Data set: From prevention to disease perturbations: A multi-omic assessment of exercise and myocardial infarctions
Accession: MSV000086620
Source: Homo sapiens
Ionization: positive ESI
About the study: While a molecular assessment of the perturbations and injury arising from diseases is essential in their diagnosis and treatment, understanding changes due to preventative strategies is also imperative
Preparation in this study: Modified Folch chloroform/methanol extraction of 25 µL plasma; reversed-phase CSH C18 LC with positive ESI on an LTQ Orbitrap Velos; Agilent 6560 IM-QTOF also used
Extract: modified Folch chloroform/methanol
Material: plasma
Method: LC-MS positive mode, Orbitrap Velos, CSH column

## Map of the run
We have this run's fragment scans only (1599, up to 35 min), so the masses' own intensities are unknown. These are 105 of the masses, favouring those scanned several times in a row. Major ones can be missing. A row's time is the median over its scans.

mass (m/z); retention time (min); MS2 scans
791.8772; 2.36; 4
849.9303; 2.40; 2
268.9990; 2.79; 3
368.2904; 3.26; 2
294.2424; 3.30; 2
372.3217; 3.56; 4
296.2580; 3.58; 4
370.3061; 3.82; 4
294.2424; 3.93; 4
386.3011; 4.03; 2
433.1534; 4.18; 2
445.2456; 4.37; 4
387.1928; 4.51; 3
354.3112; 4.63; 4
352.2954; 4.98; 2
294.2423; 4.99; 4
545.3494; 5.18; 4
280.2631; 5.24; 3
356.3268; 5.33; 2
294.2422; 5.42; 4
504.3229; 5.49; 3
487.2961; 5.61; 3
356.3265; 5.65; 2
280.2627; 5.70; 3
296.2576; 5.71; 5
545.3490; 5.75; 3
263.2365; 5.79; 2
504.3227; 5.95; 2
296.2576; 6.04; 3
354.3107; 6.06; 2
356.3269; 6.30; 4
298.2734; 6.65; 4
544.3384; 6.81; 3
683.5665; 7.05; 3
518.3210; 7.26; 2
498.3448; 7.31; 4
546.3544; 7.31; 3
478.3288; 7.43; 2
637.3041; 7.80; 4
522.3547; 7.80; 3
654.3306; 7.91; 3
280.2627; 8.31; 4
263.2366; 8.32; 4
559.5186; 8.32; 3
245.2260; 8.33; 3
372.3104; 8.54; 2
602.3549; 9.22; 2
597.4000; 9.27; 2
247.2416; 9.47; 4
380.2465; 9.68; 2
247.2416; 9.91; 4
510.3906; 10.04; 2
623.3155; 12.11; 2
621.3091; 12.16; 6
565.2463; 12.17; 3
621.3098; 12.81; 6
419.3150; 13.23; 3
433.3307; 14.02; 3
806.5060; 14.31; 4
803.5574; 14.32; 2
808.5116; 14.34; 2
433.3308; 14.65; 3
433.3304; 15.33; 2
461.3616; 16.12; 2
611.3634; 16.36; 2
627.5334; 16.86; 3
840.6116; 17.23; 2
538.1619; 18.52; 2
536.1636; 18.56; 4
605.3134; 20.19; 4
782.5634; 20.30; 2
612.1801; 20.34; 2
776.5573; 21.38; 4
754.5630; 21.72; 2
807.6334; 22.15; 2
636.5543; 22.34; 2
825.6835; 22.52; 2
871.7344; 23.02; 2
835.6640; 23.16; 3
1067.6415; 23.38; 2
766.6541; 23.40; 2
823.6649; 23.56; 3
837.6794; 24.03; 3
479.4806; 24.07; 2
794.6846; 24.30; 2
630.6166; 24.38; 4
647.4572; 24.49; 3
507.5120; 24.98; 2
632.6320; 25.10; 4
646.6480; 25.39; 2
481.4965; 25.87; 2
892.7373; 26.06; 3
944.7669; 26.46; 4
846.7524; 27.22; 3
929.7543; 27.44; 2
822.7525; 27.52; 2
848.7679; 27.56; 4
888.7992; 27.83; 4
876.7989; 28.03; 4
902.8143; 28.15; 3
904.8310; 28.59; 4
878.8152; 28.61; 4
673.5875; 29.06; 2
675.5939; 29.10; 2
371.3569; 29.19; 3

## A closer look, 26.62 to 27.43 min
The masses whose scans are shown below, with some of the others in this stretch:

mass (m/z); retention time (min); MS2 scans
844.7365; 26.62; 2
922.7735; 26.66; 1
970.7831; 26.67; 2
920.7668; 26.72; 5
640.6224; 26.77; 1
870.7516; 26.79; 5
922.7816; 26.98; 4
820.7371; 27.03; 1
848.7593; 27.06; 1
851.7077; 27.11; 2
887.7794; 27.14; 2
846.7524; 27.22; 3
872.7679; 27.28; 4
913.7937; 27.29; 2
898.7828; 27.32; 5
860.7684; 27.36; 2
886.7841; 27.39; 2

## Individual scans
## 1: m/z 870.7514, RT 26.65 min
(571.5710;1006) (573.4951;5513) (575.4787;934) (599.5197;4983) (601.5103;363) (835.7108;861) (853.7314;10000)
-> Composition C55H100NO6+; not identified further. (p = 0.95).
Assigned peaks:
  m/z 571.5710 C39H73NO+•
  m/z 853.7314 C55H97O6+ loss of NH3

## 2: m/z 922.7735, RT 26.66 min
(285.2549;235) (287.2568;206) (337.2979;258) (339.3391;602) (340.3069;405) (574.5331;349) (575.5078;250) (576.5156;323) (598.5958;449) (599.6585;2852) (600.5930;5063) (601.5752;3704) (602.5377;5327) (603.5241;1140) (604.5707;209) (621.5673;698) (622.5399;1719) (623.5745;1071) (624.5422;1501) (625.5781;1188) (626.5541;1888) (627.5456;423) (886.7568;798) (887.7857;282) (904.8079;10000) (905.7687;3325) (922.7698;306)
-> Ion formula probably C59H102NO6+. What was isolated is the M+2 isotope of that ion.

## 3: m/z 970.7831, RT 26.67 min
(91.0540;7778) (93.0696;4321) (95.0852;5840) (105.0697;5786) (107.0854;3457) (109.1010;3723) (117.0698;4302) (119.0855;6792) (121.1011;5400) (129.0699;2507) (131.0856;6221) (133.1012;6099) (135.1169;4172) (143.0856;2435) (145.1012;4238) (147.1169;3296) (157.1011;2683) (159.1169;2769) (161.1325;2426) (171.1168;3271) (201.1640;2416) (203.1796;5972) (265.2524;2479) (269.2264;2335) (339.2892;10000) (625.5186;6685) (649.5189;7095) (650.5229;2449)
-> Level 3: TG 60:11 | C63H100O6 | [M+NH4]+.
Assigned peaks:
  m/z 91.0540 C7H7+
  m/z 93.0696 C7H9+
  m/z 95.0852 C7H11+
  m/z 105.0697 C8H9+
  m/z 107.0854 C8H11+
  m/z 109.1010 C8H13+
  m/z 117.0698 C9H9+
  m/z 119.0855 C9H11+
  m/z 121.1011 C9H13+
  m/z 129.0699 C10H9+
  m/z 131.0856 C10H11+
  m/z 133.1012 C10H13+
  m/z 135.1169 C10H15+
  m/z 143.0856 C11H11+
  m/z 145.1012 C11H13+
  m/z 147.1169 C11H15+
  m/z 157.1011 C12H13+
  m/z 159.1169 C12H15+
  m/z 161.1325 C12H17+
  m/z 171.1168 C13H15+
  m/z 201.1640 C15H21+
  m/z 203.1796 C15H23+
  m/z 265.2524 C18H33O+
  m/z 269.2264 C20H29+
  m/z 339.2892 C21H39O3+
  m/z 625.5186 C41H69O4+
  m/z 649.5189 C43H69O4+

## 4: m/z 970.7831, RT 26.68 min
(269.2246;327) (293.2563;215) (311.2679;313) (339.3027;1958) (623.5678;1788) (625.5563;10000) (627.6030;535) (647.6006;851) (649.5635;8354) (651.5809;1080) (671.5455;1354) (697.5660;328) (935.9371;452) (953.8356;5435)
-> Ion formula probably C63H104NO6+. A better scan would help confirm this. (p = 0.84).
Assigned peaks:
  m/z 625.5563 C42H73O3+
  m/z 649.5635 C40H75NO5+•

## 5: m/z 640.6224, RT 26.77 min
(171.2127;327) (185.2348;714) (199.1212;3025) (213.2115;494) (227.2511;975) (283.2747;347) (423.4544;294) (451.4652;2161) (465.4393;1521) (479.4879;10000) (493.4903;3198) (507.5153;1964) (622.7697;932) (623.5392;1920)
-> Ion formula probably C40H82NO4+.

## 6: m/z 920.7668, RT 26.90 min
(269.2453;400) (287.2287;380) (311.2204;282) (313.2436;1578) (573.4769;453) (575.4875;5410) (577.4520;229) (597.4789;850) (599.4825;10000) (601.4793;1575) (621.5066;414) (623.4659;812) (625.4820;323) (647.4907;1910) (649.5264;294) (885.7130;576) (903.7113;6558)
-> Ion formula probably C59H102NO6+. Some main peaks are unassigned, so the spectrum may be mixed.

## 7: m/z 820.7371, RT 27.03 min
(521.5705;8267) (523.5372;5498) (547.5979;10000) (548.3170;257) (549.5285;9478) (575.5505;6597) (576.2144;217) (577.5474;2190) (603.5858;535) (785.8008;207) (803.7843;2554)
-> Composition C51H98NO6+; not identified further. A better scan would help confirm this.

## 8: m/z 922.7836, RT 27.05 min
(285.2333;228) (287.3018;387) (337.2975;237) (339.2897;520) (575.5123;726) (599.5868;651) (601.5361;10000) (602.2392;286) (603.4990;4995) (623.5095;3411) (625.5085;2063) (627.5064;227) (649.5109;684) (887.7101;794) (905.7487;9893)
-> Composition C59H104NO6+; not identified further. (p = 0.92). Likely class: Glycerolipids.
Assigned peaks:
  m/z 339.2897 C21H39O3+
  m/z 601.5361 C43H69O+
  m/z 603.4990 C38H67O5+
  m/z 623.5095 C37H69NO6+•
  m/z 625.5085 C40H67NO4+•

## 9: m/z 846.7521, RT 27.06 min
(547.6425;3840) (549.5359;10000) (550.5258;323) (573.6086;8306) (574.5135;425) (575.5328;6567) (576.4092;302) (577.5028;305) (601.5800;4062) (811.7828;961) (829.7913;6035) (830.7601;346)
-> Composition C53H100NO6+; not identified further. A better scan would help confirm this.

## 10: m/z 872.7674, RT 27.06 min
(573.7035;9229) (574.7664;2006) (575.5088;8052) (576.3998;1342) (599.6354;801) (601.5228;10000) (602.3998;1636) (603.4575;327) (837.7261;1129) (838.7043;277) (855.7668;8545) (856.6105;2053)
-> Composition C55H102NO6+; not identified further.

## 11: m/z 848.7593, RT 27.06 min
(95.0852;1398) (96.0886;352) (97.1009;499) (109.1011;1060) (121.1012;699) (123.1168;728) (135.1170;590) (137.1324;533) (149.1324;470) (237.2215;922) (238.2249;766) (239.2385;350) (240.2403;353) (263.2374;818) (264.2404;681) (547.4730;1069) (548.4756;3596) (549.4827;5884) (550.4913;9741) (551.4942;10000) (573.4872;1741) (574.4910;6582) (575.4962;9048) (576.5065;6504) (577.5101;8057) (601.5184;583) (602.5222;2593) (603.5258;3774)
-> Composition C53H100NO6+; not identified further. What was isolated is the M+2 isotope of that ion.

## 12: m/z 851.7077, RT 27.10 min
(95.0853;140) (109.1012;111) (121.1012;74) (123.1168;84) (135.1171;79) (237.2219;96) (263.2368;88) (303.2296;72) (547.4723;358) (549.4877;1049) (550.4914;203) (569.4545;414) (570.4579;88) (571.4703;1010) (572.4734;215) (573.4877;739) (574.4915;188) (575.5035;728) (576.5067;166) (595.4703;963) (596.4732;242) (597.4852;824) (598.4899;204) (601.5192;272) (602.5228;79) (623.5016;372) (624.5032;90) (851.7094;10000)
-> Ion C53H96NaO6+, likely [M+Na]+ of C53H96O6; structure open. (p = 0.93).
Assigned peaks:
  m/z 95.0853 C7H11+
  m/z 109.1012 C8H13+
  m/z 121.1012 C9H13+
  m/z 123.1168 C9H15+
  m/z 135.1171 C10H15+
  m/z 237.2219 C16H29O+
  m/z 263.2368 C18H31O+
  m/z 303.2296 C18H32NaO2+
  m/z 547.4723 C35H63O4+
  m/z 549.4877 C35H65O4+
  m/z 575.5035 C37H67O4+
  m/z 595.4703 C37H64NaO4+
  m/z 597.4852 C37H66NaO4+
  m/z 601.5192 C39H69O4+
  m/z 623.5016 C39H68NaO4+
  m/z 851.7094 C53H96NaO6+ (precursor)

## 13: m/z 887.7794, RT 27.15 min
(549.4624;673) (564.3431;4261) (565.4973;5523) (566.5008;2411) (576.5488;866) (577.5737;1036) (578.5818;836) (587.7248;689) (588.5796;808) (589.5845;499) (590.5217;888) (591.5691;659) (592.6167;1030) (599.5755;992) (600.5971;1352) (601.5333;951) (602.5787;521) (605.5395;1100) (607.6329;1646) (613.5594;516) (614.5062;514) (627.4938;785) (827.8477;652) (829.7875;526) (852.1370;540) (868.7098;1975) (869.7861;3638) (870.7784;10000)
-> Ion formula probably C55H103N2O6+. Another ion of the same compound would help confirm this.

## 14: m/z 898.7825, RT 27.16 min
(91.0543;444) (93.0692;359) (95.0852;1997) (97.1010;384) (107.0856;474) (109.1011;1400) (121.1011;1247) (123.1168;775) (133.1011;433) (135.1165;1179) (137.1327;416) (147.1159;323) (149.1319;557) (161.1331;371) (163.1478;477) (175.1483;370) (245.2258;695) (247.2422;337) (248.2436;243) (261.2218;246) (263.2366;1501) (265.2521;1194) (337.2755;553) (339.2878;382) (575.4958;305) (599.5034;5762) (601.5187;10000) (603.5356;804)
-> Lipid: TG 54:5 (C57H100O6, [M+NH4]+). Sum composition; the individual chains are not resolved.
Assigned peaks:
  m/z 91.0543 C7H7+
  m/z 95.0852 C7H11+
  m/z 107.0856 C8H11+
  m/z 109.1011 C8H13+
  m/z 121.1011 C9H13+
  m/z 123.1168 C9H15+
  m/z 133.1011 C10H13+
  m/z 135.1165 C10H15+
  m/z 137.1327 C10H17+
  m/z 149.1319 C11H17+
  m/z 163.1478 C12H19+
  m/z 245.2258 C18H29+
  m/z 263.2366 C18H31O+
  m/z 265.2521 C18H33O+
  m/z 599.5034 C39H67O4+
  m/z 601.5187 C39H69O4+
  m/z 603.5356 C39H71O4+

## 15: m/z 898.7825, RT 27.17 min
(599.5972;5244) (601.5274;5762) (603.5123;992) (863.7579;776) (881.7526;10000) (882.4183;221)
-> Composition C57H104NO6+; not identified further. A better scan would help confirm this. (p = 0.91).
Assigned peaks:
  m/z 599.5972 C38H79O4+

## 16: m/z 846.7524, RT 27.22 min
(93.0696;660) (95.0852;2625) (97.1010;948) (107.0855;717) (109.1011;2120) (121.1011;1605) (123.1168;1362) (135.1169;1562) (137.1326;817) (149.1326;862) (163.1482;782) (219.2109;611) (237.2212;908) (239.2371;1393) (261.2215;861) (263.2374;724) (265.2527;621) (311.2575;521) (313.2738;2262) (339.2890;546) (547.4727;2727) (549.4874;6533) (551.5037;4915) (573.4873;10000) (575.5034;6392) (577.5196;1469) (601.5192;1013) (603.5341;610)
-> Lipid: TG 50:3 (C53H96O6, [M+NH4]+).
Assigned peaks:
  m/z 93.0696 C7H9+
  m/z 95.0852 C7H11+
  m/z 97.1010 C7H13+
  m/z 107.0855 C8H11+
  m/z 109.1011 C8H13+
  m/z 121.1011 C9H13+
  m/z 123.1168 C9H15+
  m/z 135.1169 C10H15+
  m/z 137.1326 C10H17+
  m/z 149.1326 C11H17+
  m/z 163.1482 C12H19+
  m/z 219.2109 C16H27+
  m/z 237.2212 C16H29O+
  m/z 239.2371 C16H31O+
  m/z 261.2215 C18H29O+
  m/z 263.2374 C18H31O+
  m/z 265.2527 C18H33O+
  m/z 311.2575 C19H35O3+
  m/z 313.2738 C19H37O3+
  m/z 339.2890 C21H39O3+
  m/z 547.4727 C35H63O4+
  m/z 549.4874 C35H65O4+
  m/z 551.5037 C35H67O4+
  m/z 573.4873 C37H65O4+
  m/z 575.5034 C37H67O4+
  m/z 577.5196 C37H69O4+
  m/z 601.5192 C39H69O4+
  m/z 603.5341 C39H71O4+

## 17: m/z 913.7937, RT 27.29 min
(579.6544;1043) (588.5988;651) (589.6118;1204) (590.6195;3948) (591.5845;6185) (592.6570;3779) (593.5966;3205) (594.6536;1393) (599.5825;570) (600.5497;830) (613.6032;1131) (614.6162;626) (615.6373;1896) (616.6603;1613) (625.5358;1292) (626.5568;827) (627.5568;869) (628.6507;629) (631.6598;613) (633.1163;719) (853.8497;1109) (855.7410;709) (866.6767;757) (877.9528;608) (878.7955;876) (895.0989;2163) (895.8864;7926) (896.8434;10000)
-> Ion formula probably C57H105N2O6+. Another ion of the same compound would help confirm this.

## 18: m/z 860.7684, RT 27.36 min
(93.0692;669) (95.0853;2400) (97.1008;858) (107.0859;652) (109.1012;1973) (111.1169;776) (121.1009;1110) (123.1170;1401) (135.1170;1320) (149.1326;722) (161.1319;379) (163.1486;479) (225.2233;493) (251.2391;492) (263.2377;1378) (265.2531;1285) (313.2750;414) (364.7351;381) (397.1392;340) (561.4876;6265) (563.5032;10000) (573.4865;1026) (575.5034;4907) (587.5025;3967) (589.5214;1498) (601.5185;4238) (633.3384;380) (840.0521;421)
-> Lipid: TG 51:3 (C54H98O6, [M+NH4]+).
Assigned peaks:
  m/z 93.0692 C7H9+
  m/z 95.0853 C7H11+
  m/z 97.1008 C7H13+
  m/z 107.0859 C8H11+
  m/z 109.1012 C8H13+
  m/z 111.1169 C8H15+
  m/z 121.1009 C9H13+
  m/z 123.1170 C9H15+
  m/z 135.1170 C10H15+
  m/z 149.1326 C11H17+
  m/z 163.1486 C12H19+
  m/z 263.2377 C18H31O+
  m/z 265.2531 C18H33O+
  m/z 313.2750 C19H37O3+
  m/z 561.4876 C36H65O4+
  m/z 563.5032 C36H67O4+
  m/z 573.4865 C37H65O4+
  m/z 575.5034 C37H67O4+
  m/z 587.5025 C38H67O4+
  m/z 589.5214 C38H69O4+
  m/z 601.5185 C39H69O4+

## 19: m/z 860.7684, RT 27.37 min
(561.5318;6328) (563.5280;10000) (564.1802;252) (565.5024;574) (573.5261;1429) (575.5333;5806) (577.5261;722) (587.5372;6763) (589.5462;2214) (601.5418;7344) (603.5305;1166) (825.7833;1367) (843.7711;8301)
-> Composition C54H102NO6+; not identified further.

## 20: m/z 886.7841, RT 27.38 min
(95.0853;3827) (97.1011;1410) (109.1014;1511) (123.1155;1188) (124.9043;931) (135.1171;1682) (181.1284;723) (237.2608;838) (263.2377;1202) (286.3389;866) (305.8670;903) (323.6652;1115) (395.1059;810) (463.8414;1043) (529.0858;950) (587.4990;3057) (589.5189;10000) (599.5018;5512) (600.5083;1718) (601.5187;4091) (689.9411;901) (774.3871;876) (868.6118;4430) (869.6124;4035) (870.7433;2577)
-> triacylglycerol; TG 53:4; C56H100O6; [M+NH4]+.
Assigned peaks:
  m/z 95.0853 C7H11+
  m/z 97.1011 C7H13+
  m/z 109.1014 C8H13+
  m/z 135.1171 C10H15+
  m/z 263.2377 C18H31O+
  m/z 589.5189 C38H69O4+
  m/z 599.5018 C39H67O4+
  m/z 601.5187 C39H69O4+

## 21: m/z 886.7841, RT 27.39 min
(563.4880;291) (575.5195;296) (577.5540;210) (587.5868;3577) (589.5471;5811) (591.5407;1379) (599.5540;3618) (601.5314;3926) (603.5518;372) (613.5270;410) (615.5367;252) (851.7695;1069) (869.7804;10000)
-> Composition C56H104NO6+; not identified further. A better scan would help confirm this.

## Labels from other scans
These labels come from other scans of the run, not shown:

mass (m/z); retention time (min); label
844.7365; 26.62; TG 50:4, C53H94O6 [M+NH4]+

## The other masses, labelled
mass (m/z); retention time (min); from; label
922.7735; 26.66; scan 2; perhaps an isotope peak of C59H102NO6+
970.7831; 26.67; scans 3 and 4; TG 60:11, C63H100O6 [M+NH4]+
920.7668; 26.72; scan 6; tentatively C59H102NO6+ (the spectrum may be mixed)
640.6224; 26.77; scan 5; tentatively C40H82NO4+
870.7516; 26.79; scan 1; C55H100NO6+
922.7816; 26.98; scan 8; C59H104NO6+
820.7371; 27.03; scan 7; probably C51H98NO6+
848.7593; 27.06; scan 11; perhaps an isotope peak of C53H100NO6+
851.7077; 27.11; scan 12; probably C53H96O6 [M+Na]+
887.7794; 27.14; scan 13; tentatively C55H103N2O6+
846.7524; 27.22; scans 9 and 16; TG 50:3, C53H96O6 [M+NH4]+
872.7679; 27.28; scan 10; probably C55H102NO6+
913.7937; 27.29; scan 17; tentatively C57H105N2O6+
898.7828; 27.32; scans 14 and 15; TG 54:5, C57H100O6 [M+NH4]+
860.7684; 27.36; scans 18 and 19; TG 51:3, C54H98O6 [M+NH4]+
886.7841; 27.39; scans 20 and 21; TG 53:4, C56H100O6 [M+NH4]+